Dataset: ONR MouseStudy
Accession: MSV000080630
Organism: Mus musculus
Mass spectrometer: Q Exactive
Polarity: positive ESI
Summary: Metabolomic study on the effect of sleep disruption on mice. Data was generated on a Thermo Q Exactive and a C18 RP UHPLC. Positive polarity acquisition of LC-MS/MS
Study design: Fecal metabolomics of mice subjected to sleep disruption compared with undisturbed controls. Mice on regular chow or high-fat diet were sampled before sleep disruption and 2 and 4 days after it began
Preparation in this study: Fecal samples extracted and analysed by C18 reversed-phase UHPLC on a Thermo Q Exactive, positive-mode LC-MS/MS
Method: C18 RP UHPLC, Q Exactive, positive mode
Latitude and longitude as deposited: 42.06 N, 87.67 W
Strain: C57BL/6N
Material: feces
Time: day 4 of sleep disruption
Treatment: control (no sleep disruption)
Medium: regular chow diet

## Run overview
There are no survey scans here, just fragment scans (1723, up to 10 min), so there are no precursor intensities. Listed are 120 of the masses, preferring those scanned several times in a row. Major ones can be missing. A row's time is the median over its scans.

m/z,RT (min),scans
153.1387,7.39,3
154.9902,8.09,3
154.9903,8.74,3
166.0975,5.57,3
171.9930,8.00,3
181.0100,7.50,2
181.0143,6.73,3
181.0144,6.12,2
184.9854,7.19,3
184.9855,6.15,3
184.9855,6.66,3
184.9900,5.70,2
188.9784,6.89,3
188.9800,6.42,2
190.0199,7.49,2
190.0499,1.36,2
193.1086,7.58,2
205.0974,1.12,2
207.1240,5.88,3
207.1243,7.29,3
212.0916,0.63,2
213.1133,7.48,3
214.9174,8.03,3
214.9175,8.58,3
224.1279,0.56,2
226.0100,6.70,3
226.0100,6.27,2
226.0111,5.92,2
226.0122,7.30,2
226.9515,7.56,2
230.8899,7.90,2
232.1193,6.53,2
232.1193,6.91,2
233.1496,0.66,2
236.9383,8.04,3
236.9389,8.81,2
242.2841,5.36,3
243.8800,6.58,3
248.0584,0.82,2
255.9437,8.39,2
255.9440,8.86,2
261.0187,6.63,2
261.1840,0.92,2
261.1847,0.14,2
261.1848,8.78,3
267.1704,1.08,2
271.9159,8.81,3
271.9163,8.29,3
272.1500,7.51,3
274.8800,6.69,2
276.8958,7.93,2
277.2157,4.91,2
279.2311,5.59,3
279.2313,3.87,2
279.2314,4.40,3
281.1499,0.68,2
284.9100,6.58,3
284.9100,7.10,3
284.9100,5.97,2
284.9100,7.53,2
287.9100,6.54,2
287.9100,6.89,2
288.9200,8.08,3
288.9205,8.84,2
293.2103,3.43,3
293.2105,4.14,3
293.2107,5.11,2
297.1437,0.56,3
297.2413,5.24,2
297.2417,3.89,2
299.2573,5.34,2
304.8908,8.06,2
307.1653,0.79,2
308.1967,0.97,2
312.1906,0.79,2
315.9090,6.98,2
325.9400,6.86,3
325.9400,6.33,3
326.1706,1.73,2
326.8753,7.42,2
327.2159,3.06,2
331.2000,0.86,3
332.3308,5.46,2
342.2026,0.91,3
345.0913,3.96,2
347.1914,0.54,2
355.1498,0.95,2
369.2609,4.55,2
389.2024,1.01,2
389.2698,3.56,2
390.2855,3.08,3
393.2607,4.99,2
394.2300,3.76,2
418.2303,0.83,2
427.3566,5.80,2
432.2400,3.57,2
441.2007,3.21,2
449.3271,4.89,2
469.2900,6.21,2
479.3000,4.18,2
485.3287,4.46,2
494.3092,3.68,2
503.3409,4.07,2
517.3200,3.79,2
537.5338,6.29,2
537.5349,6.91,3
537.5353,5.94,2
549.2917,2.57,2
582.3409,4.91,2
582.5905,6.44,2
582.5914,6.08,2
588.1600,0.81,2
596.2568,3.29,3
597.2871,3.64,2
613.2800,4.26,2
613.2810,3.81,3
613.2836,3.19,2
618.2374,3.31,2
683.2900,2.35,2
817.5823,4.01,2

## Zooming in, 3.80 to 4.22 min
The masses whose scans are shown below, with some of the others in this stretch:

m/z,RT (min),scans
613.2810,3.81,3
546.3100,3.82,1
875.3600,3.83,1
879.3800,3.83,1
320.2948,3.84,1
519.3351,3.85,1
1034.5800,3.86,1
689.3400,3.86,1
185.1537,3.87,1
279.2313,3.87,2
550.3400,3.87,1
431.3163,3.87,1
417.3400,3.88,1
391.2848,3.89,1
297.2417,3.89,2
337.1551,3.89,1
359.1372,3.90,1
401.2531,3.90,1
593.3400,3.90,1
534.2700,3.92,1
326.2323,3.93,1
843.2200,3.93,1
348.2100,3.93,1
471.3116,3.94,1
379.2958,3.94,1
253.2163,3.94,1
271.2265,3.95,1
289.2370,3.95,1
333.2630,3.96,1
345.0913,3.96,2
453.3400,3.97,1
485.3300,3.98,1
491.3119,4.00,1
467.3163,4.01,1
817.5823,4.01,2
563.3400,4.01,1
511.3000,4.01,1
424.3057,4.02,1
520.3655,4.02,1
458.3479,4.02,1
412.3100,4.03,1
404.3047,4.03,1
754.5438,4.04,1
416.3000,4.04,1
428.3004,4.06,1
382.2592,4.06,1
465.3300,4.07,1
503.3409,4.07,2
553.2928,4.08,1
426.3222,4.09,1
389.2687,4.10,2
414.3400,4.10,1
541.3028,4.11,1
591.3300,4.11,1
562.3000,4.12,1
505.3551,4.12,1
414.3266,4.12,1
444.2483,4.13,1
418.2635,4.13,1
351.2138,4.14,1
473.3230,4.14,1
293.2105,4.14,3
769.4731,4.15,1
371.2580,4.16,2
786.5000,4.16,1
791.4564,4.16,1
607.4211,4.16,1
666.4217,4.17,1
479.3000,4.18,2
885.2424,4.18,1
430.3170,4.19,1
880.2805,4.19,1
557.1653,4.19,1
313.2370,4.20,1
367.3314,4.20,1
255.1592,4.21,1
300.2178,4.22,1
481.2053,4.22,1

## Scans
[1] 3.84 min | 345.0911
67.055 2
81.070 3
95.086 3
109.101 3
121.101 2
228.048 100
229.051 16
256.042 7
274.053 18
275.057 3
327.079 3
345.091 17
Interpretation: Likely formula C17H16N2O4S ([M+H]+, ion C17H17N2O4S+). A better scan would help confirm this. Estimated probability 0.73.
Peak assignments:
m/z 228.048 C13H10NOS+ loss of C4H7NO3
m/z 256.042 C14H10NO2S+ loss of C3H7NO2
m/z 274.053 C14H12NO3S+ loss of C3H5NO
m/z 345.091 C17H17N2O4S+ (precursor)

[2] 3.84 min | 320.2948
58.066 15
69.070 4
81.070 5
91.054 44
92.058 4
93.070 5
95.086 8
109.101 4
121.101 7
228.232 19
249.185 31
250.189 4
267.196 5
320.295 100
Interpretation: [M]+ of C21H38NO; probably benzyl-(12-hydroxydodecyl)-dimethylazanium, C[N+](C)(CCCCCCCCCCCCO)Cc1ccccc1 or a near isomer. Estimated probability 0.73. Likely class: Benzene and substituted derivatives.
Peak assignments:
m/z 58.066 C3H8N+
m/z 69.070 C5H9+
m/z 81.070 C6H9+
m/z 91.054 C7H7+
m/z 93.070 C7H9+
m/z 95.086 C7H11+
m/z 109.101 C8H13+
m/z 121.101 C9H13+ loss of C12H25NO
m/z 228.232 C14H30NO+ loss of C7H8
m/z 320.295 C21H38NO+ (precursor)

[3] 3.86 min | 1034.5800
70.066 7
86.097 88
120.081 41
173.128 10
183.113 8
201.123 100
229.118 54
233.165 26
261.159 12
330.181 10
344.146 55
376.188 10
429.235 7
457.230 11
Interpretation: Tentative composition C49H80N9O15+. Estimated probability 0.59.
Peak assignments:
m/z 70.066 C4H8N+
m/z 86.097 C5H12N+
m/z 120.081 C8H10N+
m/z 173.128 C8H17N2O2+
m/z 183.113 C9H15N2O2+
m/z 201.123 C9H17N2O3+
m/z 233.165 C14H21N2O+
m/z 261.159 C15H21N2O2+
m/z 330.181 C18H24N3O3+

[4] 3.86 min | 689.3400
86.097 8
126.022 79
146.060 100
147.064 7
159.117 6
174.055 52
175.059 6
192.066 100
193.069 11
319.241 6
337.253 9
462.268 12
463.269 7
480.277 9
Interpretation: Low-mass fragments fit 159.117 C12H15+, 86.097 C5H12N+.

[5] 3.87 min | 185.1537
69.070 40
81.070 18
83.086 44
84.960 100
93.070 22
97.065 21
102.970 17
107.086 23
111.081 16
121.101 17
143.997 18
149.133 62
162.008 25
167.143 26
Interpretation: The ion is C11H21O2+. Estimated probability 1.00.
Peak assignments:
m/z 69.070 C5H9+ loss of C6H12O2
m/z 81.070 C6H9+ loss of C5H12O2
m/z 83.086 C6H11+ loss of C5H10O2
m/z 93.070 C7H9+
m/z 97.065 C6H9O+ loss of C5H12O
m/z 107.086 C8H11+
m/z 111.081 C7H11O+ loss of C4H10O
m/z 121.101 C9H13+
m/z 149.133 C11H17+ loss of 2 H2O
m/z 167.143 C11H19O+ loss of H2O

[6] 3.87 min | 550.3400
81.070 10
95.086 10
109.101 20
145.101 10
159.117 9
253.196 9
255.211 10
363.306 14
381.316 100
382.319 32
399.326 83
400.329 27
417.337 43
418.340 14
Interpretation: Likely formula C27H48O8S ([M+NH4]+, ion C27H52NO8S+). Estimated probability 0.95. Likely class: Steroids and steroid derivatives.
Peak assignments:
m/z 81.070 C6H9+
m/z 95.086 C7H11+
m/z 109.101 C8H13+
m/z 145.101 C11H13+
m/z 159.117 C12H15+
m/z 253.196 C19H25+
m/z 255.211 C19H27+
m/z 363.306 C24H43S+ loss of C3H9NO8
m/z 399.326 C24H47O2S+ loss of C3H5NO6
m/z 417.337 C24H49O3S+ loss of C3H3NO5
Chance of each structure for C27H48O8S [M+NH4]+:
CC(CCCC(C)(O)COS(=O)(=O)O)C1CCC2C3C(O)CC4CC(O)CCC4(C)C3CC(O)C12C: 0.14
5b-Cyprinol sulfate, CC(CCCC(CO)COS(=O)(=O)O)C1CCC2C3C(O)CC4CC(O)CCC4(C)C3CC(O)C12C: 0.06
CC(CO)C(CCC(C)C1CCC2C3C(O)CC4CC(O)CCC4(C)C3CC(O)C12C)OS(=O)(=O)O (in silico): 0.03
other: 0.77

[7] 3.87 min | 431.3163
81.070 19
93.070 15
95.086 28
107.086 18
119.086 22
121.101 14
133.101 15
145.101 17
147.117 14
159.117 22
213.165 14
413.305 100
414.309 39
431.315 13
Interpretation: [M+H-2H2O]+ of C27H46O6; probably CC(CCCC(CO)C(=O)O)C1CCC2C3C(O)CC4CC(O)CCC4(C)C3CC(O)C12C or a near isomer. Estimated probability 0.90. Likely class: Steroids and steroid derivatives.
Peak assignments:
m/z 81.070 C6H9+
m/z 93.070 C7H9+
m/z 95.086 C7H11+
m/z 107.086 C8H11+
m/z 119.086 C9H11+
m/z 121.101 C9H13+
m/z 133.101 C10H13+
m/z 145.101 C11H13+
m/z 147.117 C11H15+
m/z 159.117 C12H15+
m/z 213.165 C16H21+
m/z 413.305 C27H41O3+ loss of H2O
m/z 431.315 C27H43O4+ (precursor)
Chance of each structure for C27H46O6 [M+H-2H2O]+:
CC(CCCC(CO)C(=O)O)C1CCC2C3C(O)CC4CC(O)CCC4(C)C3CC(O)C12C: 0.32
CC(CCC(O)C(C)C(=O)O)C1CCC2C3C(O)CC4CC(O)CCC4(C)C3CC(O)C12C: 0.07
CC(CC(O)CC(C)C1CCC2C3C(O)CC4CC(O)CCC4(C)C3CC(O)C12C)C(=O)O: 0.04
other: 0.57

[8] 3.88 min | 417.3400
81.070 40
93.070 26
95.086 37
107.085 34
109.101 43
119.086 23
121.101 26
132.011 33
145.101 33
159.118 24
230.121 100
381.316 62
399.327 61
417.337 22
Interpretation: Likely formula C27H48O5 ([M+H-2H2O]+, ion C27H45O3+). Estimated probability 0.84. Likely class: Steroids and steroid derivatives.
Peak assignments:
m/z 81.070 C6H9+
m/z 93.070 C7H9+
m/z 95.086 C7H11+
m/z 107.085 C8H11+
m/z 109.101 C8H13+
m/z 119.086 C9H11+
m/z 121.101 C9H13+
m/z 145.101 C11H13+
m/z 159.118 C12H15+
m/z 381.316 C27H41O+ loss of 2 H2O
m/z 399.327 C27H43O2+ loss of H2O
m/z 417.337 C27H45O3+ (precursor)
Chance of each structure for C27H48O5 [M+H-2H2O]+:
CC(CO)CC(O)CC(C)C1CCC2C3C(O)CC4CC(O)CCC4(C)C3CC(O)C12C: 0.06
Latimerol, CC(CCCC(CO)CO)C1CCC2C3C(O)CC4CC(O)CCC4(C)C3CC(O)C12C: 0.05
5beta-Bufol, CC(CCCC(C)(O)CO)C1CCC2C3C(O)CC4CC(O)CCC4(C)C3CC(O)C12C: 0.04
other: 0.85

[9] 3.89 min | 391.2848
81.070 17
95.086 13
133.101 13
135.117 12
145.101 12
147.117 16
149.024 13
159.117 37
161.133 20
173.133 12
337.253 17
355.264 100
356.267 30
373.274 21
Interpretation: [M+H-H2O]+ of C24H40O5; probably cholic acid, CC(CCC(=O)O)C1CCC2C3C(O)CC4CC(O)CCC4(C)C3CC(O)C12C or a near isomer. Estimated probability 0.74. Likely class: Steroids and steroid derivatives.
Peak assignments:
m/z 81.070 C6H9+
m/z 95.086 C7H11+
m/z 133.101 C10H13+
m/z 135.117 C10H15+
m/z 145.101 C11H13+
m/z 147.117 C11H15+
m/z 149.024 C8H5O3+
m/z 159.117 C12H15+
m/z 161.133 C12H17+
m/z 173.133 C13H17+
m/z 337.253 C24H33O+ loss of 3 H2O
m/z 355.264 C24H35O2+ loss of 2 H2O
m/z 373.274 C24H37O3+ loss of H2O
Chance of each structure:
cholic acid, CC(CCC(=O)O)C1CCC2C3C(O)CC4CC(O)CCC4(C)C3CC(O)C12C as [M+H-H2O]+: 0.35
CC(CCC(=O)O)C1CCC2C3CCC4CC(O)CCC4(C)C34OC4CC12C as [M+H]+: 0.04
3beta-Hydroxy-11-oxo-5beta-cholan-24-oic Acid, CC(CCC(=O)O)C1CCC2C3CCC4CC(O)CCC4(C)C3C(=O)CC12C as [M+H]+: 0.04
CC(CCC(=O)O)C1CCC2C3C(O)CC4CC(O)CCC4(C)C3C(O)CC12C as [M+H-H2O]+: 0.04
3alpha,12alpha,15alpha-Trihydroxy-5beta-cholan-24-oic Acid, CC(CCC(=O)O)C1CC(O)C2C3CCC4CC(O)CCC4(C)C3CC(O)C12C as [M+H-H2O]+: 0.04
other: 0.49

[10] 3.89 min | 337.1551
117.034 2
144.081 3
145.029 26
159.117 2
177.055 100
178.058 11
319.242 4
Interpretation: Tentatively COc1cc(C=CC(=O)NCCc2c[nH]c3ccccc23)ccc1O (C20H20N2O3, [M+H]+). Estimated probability 0.55.
Peak assignments:
m/z 145.029 C9H5O2+ loss of C11H16N2O
m/z 177.055 C10H9O3+ loss of C10H12N2
Chance of each structure for C20H20N2O3 [M+H]+:
COc1cc(C=CC(=O)NCCc2c[nH]c3ccccc23)ccc1O: 0.55
other: 0.45

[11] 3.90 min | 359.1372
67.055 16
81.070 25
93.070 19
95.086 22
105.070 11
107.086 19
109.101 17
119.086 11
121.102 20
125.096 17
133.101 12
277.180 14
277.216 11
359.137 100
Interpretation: Comes out with scan 10, and the two masses fit one molecule, C20H20N2O3, as [M+H]+ there and [M+Na]+ here. Tentatively COc1cc(C=CC(=O)NCCc2c[nH]c3ccccc23)ccc1O (C20H20N2O3, [M+Na]+). Another ion of the same compound would help confirm this. Estimated probability 0.70.
Peak assignments:
m/z 67.055 C5H7+
m/z 81.070 C6H9+
m/z 93.070 C7H9+
m/z 95.086 C7H11+
m/z 105.070 C8H9+
m/z 107.086 C8H11+
m/z 109.101 C8H13+
m/z 119.086 C9H11+
m/z 121.102 C9H13+
m/z 125.096 C8H13O+
m/z 133.101 C10H13+
m/z 359.137 C20H20N2NaO3+ (precursor)

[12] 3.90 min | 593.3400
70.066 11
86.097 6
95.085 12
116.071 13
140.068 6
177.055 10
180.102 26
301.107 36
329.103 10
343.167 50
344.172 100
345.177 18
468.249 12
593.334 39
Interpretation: Low-mass fragments fit 116.071 C5H10NO2+, 95.085 C7H11+, 86.097 C5H12N+, 70.066 C4H8N+.

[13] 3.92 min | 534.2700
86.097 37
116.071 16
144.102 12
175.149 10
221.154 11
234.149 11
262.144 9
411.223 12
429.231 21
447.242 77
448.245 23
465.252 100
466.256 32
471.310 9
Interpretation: Low-mass fragments fit 116.071 C5H10NO2+, 86.097 C5H12N+. Formula candidates: C28H40NO9+, score 0.28.

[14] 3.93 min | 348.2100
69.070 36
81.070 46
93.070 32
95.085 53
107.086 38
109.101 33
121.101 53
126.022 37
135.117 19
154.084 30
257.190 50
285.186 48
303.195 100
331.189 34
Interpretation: Low-mass fragments fit 135.117 C10H15+, 121.101 C9H13+, 109.101 C8H13+, 107.086 C8H11+, 95.085 C7H11+, 93.070 C7H9+, 81.070 C6H9+, 69.070 C5H9+.

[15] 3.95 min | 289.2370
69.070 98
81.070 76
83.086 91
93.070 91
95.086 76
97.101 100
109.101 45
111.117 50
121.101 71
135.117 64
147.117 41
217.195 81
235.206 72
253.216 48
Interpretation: Likely formula C16H32O4 ([M+H]+, ion C16H33O4+). Estimated probability 1.00. Likely class: Fatty Acyls.
Peak assignments:
m/z 69.070 C5H9+
m/z 81.070 C6H9+
m/z 83.086 C6H11+
m/z 93.070 C7H9+
m/z 95.086 C7H11+
m/z 97.101 C7H13+ loss of C9H20O4
m/z 109.101 C8H13+
m/z 111.117 C8H15+ loss of C8H18O4
m/z 121.101 C9H13+
m/z 135.117 C10H15+
m/z 147.117 C11H15+
m/z 217.195 C16H25+
m/z 235.206 C16H27O+ loss of 3 H2O
m/z 253.216 C16H29O2+ loss of 2 H2O
Chance of each structure for C16H32O4 [M+H]+:
10,16-dihydroxyhexadecanoic acid, O=C(O)CCCCCCCCC(O)CCCCCCO: 0.13
9,16-dihydroxy-palmitic acid, O=C(O)CCCCCCCC(O)CCCCCCCO: 0.05
11,16-dihydroxyhexadecanoic acid, O=C(O)CCCCCCCCCC(O)CCCCCO: 0.03
other: 0.79

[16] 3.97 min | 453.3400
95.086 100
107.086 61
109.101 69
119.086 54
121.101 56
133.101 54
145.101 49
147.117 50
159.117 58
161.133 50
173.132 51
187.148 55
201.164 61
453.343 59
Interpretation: Formula candidates: C23H49O8+, score 0.51; C27H49O3S+, score 0.42. Under C23H49O8+: assigned product ions: 201.164 C15H21+, 187.148 C14H19+, 173.132 C13H17+, 161.133 C12H17+, 159.117 C12H15+, 147.117 C11H15+, 145.101 C11H13+, 133.101 C10H13+, 121.101 C9H13+, 119.086 C9H11+, 109.101 C8H13+, 107.086 C8H11+, 95.086 C7H11+.

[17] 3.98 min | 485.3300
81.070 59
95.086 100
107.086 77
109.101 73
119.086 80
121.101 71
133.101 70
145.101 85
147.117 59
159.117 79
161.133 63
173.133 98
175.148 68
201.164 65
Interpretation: Low-mass fragments fit 173.133 C13H17+, 161.133 C12H17+, 159.117 C12H15+, 147.117 C11H15+, 145.101 C11H13+, 133.101 C10H13+, 121.101 C9H13+, 119.086 C9H11+, 109.101 C8H13+, 107.086 C8H11+, 95.086 C7H11+, 81.070 C6H9+.

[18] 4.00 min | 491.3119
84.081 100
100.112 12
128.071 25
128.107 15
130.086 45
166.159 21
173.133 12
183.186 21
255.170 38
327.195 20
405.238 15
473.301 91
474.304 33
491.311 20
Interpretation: Tentative composition C27H43N2O6+. Estimated probability 0.77.
Peak assignments:
m/z 84.081 C5H10N+
m/z 100.112 C6H14N+
m/z 128.071 C6H10NO2+
m/z 128.107 C7H14NO+
m/z 130.086 C6H12NO2+
m/z 166.159 C11H20N+
m/z 173.133 C13H17+
m/z 183.186 C11H23N2+
m/z 255.170 C13H23N2O3+
m/z 327.195 C21H27O3+ loss of C6H16N2O3
m/z 405.238 C22H33N2O5+ loss of C5H10O
m/z 473.301 C27H41N2O5+ loss of H2O
m/z 491.311 C27H43N2O6+ (precursor)

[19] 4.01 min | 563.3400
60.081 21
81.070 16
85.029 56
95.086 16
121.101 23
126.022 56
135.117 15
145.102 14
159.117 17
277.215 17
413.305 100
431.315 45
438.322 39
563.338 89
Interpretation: Likely formula C27H50N2O8S ([M+H]+, ion C27H51N2O8S+). Estimated probability 0.91.
Peak assignments:
m/z 60.081 C3H10N+
m/z 81.070 C6H9+
m/z 85.029 C4H5O2+
m/z 95.086 C7H11+
m/z 121.101 C9H13+
m/z 126.022 C2H8NO3S+
m/z 135.117 C10H15+
m/z 145.102 C11H13+
m/z 159.117 C12H15+
m/z 277.215 C18H29O2+
m/z 563.338 C27H51N2O8S+ (precursor)
Chance of each structure for C27H50N2O8S [M+H]+:
C[N+](C)(C)CC(CC(=O)[O-])OC(=O)CCCCCCCC=CCCCCCCCC(=O)NCCS(=O)(=O)O (in silico): 0.19
other: 0.81

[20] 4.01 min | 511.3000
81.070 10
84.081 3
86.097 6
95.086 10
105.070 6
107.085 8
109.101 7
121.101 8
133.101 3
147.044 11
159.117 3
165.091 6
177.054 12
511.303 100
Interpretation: Low-mass fragments fit 159.117 C12H15+, 133.101 C10H13+, 121.101 C9H13+, 109.101 C8H13+, 107.085 C8H11+, 105.070 C8H9+, 95.086 C7H11+, 86.097 C5H12N+, 84.081 C5H10N+, 81.070 C6H9+. Formula candidates: C26H43N2O8+, score 0.12.

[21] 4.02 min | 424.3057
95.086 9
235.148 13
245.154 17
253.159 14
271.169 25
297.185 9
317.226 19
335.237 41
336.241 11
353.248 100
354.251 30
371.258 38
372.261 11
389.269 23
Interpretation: Tentatively 7-Ketodeoxycholic acid, CC(CCC(=O)O)C1CCC2C3C(=O)CC4CC(O)CCC4(C)C3CC(O)C12C (C24H38O5, [M+NH4]+). Estimated probability 0.66. Likely class: Steroids and steroid derivatives.
Peak assignments:
m/z 95.086 C7H11+
m/z 335.237 C24H31O+
m/z 353.248 C24H33O2+
m/z 371.258 C24H35O3+ loss of 2 H2O + NH3
m/z 389.269 C24H37O4+ loss of H2O + NH3
Chance of each structure for C24H38O5 [M+NH4]+:
7-Ketodeoxycholic acid, CC(CCC(=O)O)C1CCC2C3C(=O)CC4CC(O)CCC4(C)C3CC(O)C12C: 0.66
other: 0.34

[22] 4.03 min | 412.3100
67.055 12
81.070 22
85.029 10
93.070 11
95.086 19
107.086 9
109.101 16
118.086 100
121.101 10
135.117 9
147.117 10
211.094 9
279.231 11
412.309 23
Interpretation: Low-mass fragments fit 147.117 C11H15+, 135.117 C10H15+, 121.101 C9H13+, 118.086 C5H12NO2+, 109.101 C8H13+, 107.086 C8H11+, 95.086 C7H11+, 93.070 C7H9+, 85.029 C4H5O2+, 81.070 C6H9+, 67.055 C5H7+.

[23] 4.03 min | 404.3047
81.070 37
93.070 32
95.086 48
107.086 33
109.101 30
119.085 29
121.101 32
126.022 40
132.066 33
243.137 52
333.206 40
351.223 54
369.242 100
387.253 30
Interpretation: Low-mass fragments fit 132.066 C5H10NO3+, 121.101 C9H13+, 119.085 C9H11+, 109.101 C8H13+, 107.086 C8H11+, 95.086 C7H11+, 93.070 C7H9+, 81.070 C6H9+.

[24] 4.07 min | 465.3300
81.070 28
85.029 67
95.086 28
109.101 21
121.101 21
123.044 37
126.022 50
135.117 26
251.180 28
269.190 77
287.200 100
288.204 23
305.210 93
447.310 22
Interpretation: Low-mass fragments fit 135.117 C10H15+, 121.101 C9H13+, 109.101 C8H13+, 95.086 C7H11+, 85.029 C4H5O2+, 81.070 C6H9+.

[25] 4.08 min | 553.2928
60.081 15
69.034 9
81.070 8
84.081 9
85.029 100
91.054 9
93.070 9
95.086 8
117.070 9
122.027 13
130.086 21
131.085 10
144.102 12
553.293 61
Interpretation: Low-mass fragments fit 131.085 C10H11+, 117.070 C9H9+, 95.086 C7H11+, 93.070 C7H9+, 91.054 C7H7+, 85.029 C4H5O2+, 84.081 C5H10N+, 81.070 C6H9+, 60.081 C3H10N+.

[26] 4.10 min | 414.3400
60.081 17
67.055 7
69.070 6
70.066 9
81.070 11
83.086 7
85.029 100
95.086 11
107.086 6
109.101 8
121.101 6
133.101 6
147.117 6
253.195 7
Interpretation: Low-mass fragments fit 147.117 C11H15+, 133.101 C10H13+, 121.101 C9H13+, 109.101 C8H13+, 107.086 C8H11+, 95.086 C7H11+, 85.029 C4H5O2+, 83.086 C6H11+, 81.070 C6H9+, 70.066 C4H8N+, 69.070 C5H9+, 67.055 C5H7+, 60.081 C3H10N+. Formula candidates: C24H48NO2S+, score 0.30.

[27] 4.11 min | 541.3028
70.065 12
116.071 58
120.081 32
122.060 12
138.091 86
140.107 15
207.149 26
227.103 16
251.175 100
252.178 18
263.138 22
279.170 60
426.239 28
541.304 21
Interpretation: Likely formula C29H40N4O6 ([M+H]+, ion C29H41N4O6+). Estimated probability 0.73.
Peak assignments:
m/z 70.065 C4H8N+
m/z 116.071 C5H10NO2+
m/z 120.081 C8H10N+
m/z 122.060 C7H8NO+
m/z 138.091 C8H12NO+
m/z 140.107 C8H14NO+
m/z 207.149 C12H19N2O+
m/z 227.103 C10H15N2O4+
m/z 251.175 C14H23N2O2+
m/z 263.138 C14H19N2O3+
m/z 279.170 C15H23N2O3+
m/z 426.239 C24H32N3O4+ loss of C5H9NO2
m/z 541.304 C29H41N4O6+ (precursor)

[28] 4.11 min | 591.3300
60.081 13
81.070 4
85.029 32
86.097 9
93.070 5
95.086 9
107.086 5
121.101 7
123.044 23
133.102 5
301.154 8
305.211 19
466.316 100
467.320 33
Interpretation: Low-mass fragments fit 121.101 C9H13+, 95.086 C7H11+, 86.097 C5H12N+, 85.029 C4H5O2+, 60.081 C3H10N+.

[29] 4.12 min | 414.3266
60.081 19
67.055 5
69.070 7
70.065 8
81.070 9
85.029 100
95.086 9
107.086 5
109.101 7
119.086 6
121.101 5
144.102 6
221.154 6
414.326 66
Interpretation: Low-mass fragments fit 121.101 C9H13+, 119.086 C9H11+, 109.101 C8H13+, 107.086 C8H11+, 95.086 C7H11+, 85.029 C4H5O2+, 81.070 C6H9+, 70.065 C4H8N+, 69.070 C5H9+, 67.055 C5H7+, 60.081 C3H10N+.

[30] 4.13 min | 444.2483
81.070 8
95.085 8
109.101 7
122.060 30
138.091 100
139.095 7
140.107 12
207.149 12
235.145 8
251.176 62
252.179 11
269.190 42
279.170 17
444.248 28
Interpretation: Low-mass fragments fit 109.101 C8H13+, 95.085 C7H11+, 81.070 C6H9+. Formula candidates: C24H34N3O5+, score 0.24; C22H39NO6P+, score 0.10.

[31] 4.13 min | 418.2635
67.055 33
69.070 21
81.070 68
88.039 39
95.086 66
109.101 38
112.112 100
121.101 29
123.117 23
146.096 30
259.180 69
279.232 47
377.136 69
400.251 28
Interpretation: Tentative composition C21H40NO5S+. A better scan would help confirm this. Estimated probability 0.75.
Peak assignments:
m/z 67.055 C5H7+
m/z 69.070 C5H9+
m/z 81.070 C6H9+
m/z 88.039 C3H6NO2+
m/z 95.086 C7H11+
m/z 109.101 C8H13+
m/z 112.112 C7H14N+
m/z 121.101 C9H13+
m/z 123.117 C9H15+
m/z 146.096 C10H12N+
m/z 279.232 C18H31O2+ loss of C3H9NO3S
m/z 400.251 C21H38NO4S+ loss of H2O

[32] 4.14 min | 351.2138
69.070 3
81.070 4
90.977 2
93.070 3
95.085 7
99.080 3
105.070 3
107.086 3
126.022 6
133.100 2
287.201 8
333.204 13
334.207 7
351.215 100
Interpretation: Neutral losses: H2O to 333.204. Low-mass fragments fit 107.086 C8H11+, 105.070 C8H9+, 95.085 C7H11+, 93.070 C7H9+, 81.070 C6H9+, 69.070 C5H9+.

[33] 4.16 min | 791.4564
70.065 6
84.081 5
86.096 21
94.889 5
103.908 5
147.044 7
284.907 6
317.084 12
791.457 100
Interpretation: Low-mass fragments fit 86.096 C5H12N+, 84.081 C5H10N+, 70.065 C4H8N+.

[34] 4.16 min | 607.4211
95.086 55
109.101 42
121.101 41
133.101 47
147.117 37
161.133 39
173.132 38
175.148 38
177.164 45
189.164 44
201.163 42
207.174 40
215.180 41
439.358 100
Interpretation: Low-mass fragments fit 173.132 C13H17+, 161.133 C12H17+, 147.117 C11H15+, 133.101 C10H13+, 121.101 C9H13+, 109.101 C8H13+, 95.086 C7H11+.

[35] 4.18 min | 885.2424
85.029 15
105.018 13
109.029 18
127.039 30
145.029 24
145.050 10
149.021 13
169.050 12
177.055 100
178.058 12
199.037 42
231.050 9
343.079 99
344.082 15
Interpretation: [M+Na]+ of C40H46O21; a weak lead is COc1cc(C=CC(=O)OCC2OC(COC(C)=O)(OC3OC(COC(C)=O)C(O)C(OC(C)=O)C3OC(C)=O)C(OC(=O)C=Cc3ccc(O)c(OC)c3)C2O)ccc1O or something close to it. Estimated probability 0.52. Likely class: Carboxylic acids and derivatives.
Peak assignments:
m/z 85.029 C4H5O2+
m/z 105.018 C3H5O4+
m/z 109.029 C6H5O2+
m/z 127.039 C6H7O3+
m/z 145.029 C9H5O2+
m/z 145.050 C6H9O4+
m/z 149.021 C6H6NaO3+
m/z 169.050 C8H9O4+
m/z 177.055 C10H9O3+
m/z 199.037 C10H8NaO3+
m/z 231.050 C9H11O7+

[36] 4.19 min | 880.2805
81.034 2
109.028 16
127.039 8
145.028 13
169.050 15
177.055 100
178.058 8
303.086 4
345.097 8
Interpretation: Elutes with scan 35, and together they fit one molecule, C40H46O21, as [M+Na]+ there and [M+NH4]+ here. That would make the ion C40H50NO21+.
Peak assignments:
m/z 109.028 C6H5O2+
m/z 127.039 C6H7O3+
m/z 145.028 C9H5O2+
m/z 169.050 C8H9O4+
m/z 177.055 C10H9O3+
m/z 303.086 C16H15O6+
m/z 345.097 C18H17O7+

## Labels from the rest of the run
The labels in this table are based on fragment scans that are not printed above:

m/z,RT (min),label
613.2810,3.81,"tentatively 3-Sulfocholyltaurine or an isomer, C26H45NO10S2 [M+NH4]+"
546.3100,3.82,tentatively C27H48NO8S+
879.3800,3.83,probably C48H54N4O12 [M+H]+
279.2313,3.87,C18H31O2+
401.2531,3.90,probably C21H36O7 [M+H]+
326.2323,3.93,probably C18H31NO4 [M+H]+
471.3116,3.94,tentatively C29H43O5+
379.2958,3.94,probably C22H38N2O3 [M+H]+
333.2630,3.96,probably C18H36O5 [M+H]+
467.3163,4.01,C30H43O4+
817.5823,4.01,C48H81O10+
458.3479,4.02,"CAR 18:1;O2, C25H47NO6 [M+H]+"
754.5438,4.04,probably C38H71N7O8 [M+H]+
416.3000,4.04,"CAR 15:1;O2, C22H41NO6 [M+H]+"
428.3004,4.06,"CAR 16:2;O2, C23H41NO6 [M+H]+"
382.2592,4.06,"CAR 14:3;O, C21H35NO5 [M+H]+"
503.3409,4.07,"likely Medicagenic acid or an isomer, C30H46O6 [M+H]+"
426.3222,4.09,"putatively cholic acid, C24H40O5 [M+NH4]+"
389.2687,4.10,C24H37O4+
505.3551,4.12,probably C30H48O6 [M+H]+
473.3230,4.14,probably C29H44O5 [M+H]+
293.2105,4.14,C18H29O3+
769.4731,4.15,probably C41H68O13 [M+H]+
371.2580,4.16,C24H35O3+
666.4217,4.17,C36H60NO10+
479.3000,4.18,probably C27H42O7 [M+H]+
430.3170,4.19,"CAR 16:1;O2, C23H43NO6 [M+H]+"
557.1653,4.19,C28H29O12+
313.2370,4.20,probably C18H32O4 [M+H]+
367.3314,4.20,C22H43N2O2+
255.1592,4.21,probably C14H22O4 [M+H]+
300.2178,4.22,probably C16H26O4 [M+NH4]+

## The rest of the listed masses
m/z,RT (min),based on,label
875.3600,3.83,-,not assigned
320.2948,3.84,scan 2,"likely benzyl-(12-hydroxydodecyl)-dimethylazanium or an isomer, C21H38NO [M]+, usually a lab contaminant"
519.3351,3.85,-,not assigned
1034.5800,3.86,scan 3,tentatively C49H80N9O15+
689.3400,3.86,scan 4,not assigned
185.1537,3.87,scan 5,C11H21O2+
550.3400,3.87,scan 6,probably C27H48O8S [M+NH4]+
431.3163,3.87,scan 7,"likely CC(CCCC(CO)C(=O)O)C1CCC2C3C(O)CC4CC(O)CCC4(C)C3CC(O)C12C or an isomer, C27H46O6 [M+H-2H2O]+"
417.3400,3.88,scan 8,probably C27H48O5 [M+H-2H2O]+
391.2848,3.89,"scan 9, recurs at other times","likely cholic acid or an isomer, C24H40O5 [M+H-H2O]+ (perhaps background, or a peak's tail)"
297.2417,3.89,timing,probably [M+H-2H2O]+ of the molecule that gives 333.2630 (C18H36O5)
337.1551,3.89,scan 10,"tentatively COc1cc(C=CC(=O)NCCc2c[nH]c3ccccc23)ccc1O, C20H20N2O3 [M+H]+"
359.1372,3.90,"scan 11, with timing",probably [M+Na]+ of the molecule that gives 337.1551 (tentatively COc1cc(C=CC(=O)NCCc2c[nH]c3ccccc23)ccc1O)
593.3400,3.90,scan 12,not assigned
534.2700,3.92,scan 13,not assigned
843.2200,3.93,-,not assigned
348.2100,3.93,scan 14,not assigned
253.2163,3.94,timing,probably [M+H-2H2O]+ of the molecule that gives 289.2370 (C16H32O4)
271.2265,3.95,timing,probably [M+H-H2O]+ of the molecule that gives 289.2370 (C16H32O4)
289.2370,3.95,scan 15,probably C16H32O4 [M+H]+
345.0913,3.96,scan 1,probably C17H16N2O4S [M+H]+
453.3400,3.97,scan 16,not assigned
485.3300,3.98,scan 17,not assigned
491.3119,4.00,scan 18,tentatively C27H43N2O6+
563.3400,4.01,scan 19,probably C27H50N2O8S [M+H]+
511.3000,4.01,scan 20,not assigned
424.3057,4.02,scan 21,"tentatively 7-Ketodeoxycholic acid, C24H38O5 [M+NH4]+"
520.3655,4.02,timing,probably [M+NH4]+ of the molecule that gives 503.3409 (likely Medicagenic acid or an isomer)
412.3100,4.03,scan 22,not assigned
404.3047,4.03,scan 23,not assigned
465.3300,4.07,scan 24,not assigned
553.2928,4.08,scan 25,not assigned
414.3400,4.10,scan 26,not assigned
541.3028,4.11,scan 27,probably C29H40N4O6 [M+H]+
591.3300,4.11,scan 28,not assigned
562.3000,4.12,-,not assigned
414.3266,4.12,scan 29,not assigned
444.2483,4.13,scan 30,not assigned
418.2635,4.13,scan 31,tentatively C21H40NO5S+
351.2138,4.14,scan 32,not assigned
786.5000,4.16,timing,probably [M+NH4]+ of the molecule that gives 769.4731 (C41H68O13)
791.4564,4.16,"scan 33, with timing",probably [M+Na]+ of the molecule that gives 769.4731 (C41H68O13)
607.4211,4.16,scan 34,not assigned
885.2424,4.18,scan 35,"tentatively COc1cc(C=CC(=O)OCC2OC(COC(C)=O)(OC3OC(COC(C)=O)C(O)C(OC(C)=O)C3OC(C)=O)C(OC(=O)C=Cc3ccc(O)c(OC)c3)C2O)ccc1O or an isomer, C40H46O21 [M+Na]+"
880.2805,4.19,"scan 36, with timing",probably [M+NH4]+ of the molecule that gives 885.2424 (C40H46O21)
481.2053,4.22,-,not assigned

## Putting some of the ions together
- At 3.89 min, 2 masses probably come from one molecule, tentatively COc1cc(C=CC(=O)NCCc2c[nH]c3ccccc23)ccc1O (C20H20N2O3): 337.1551 [M+H]+ and 359.1372 [M+Na]+.
- At 3.95 min, 3 masses probably come from one molecule, C16H32O4: 289.2370 [M+H]+, 271.2265 [M+H-H2O]+ and 253.2163 [M+H-2H2O]+.
- At 3.96 min, 2 masses probably come from one molecule, C18H36O5: 333.2630 [M+H]+ and 297.2417 [M+H-2H2O]+.
- At 4.07 min, 2 masses probably come from one molecule, likely Medicagenic acid or an isomer (C30H46O6): 503.3409 [M+H]+ and 520.3655 [M+NH4]+.
- At 4.15 min, 3 masses probably come from one molecule, C41H68O13: 769.4731 [M+H]+, 791.4564 [M+Na]+ and 786.5000 [M+NH4]+.
- At 4.18 min, 2 masses probably come from one molecule, tentatively COc1cc(C=CC(=O)OCC2OC(COC(C)=O)(OC3OC(COC(C)=O)C(O)C(OC(C)=O)C3OC(C)=O)C(OC(=O)C=Cc3ccc(O)c(OC)c3)C2O)ccc1O or an isomer (C40H46O21): 885.2424 [M+Na]+ and 880.2805 [M+NH4]+.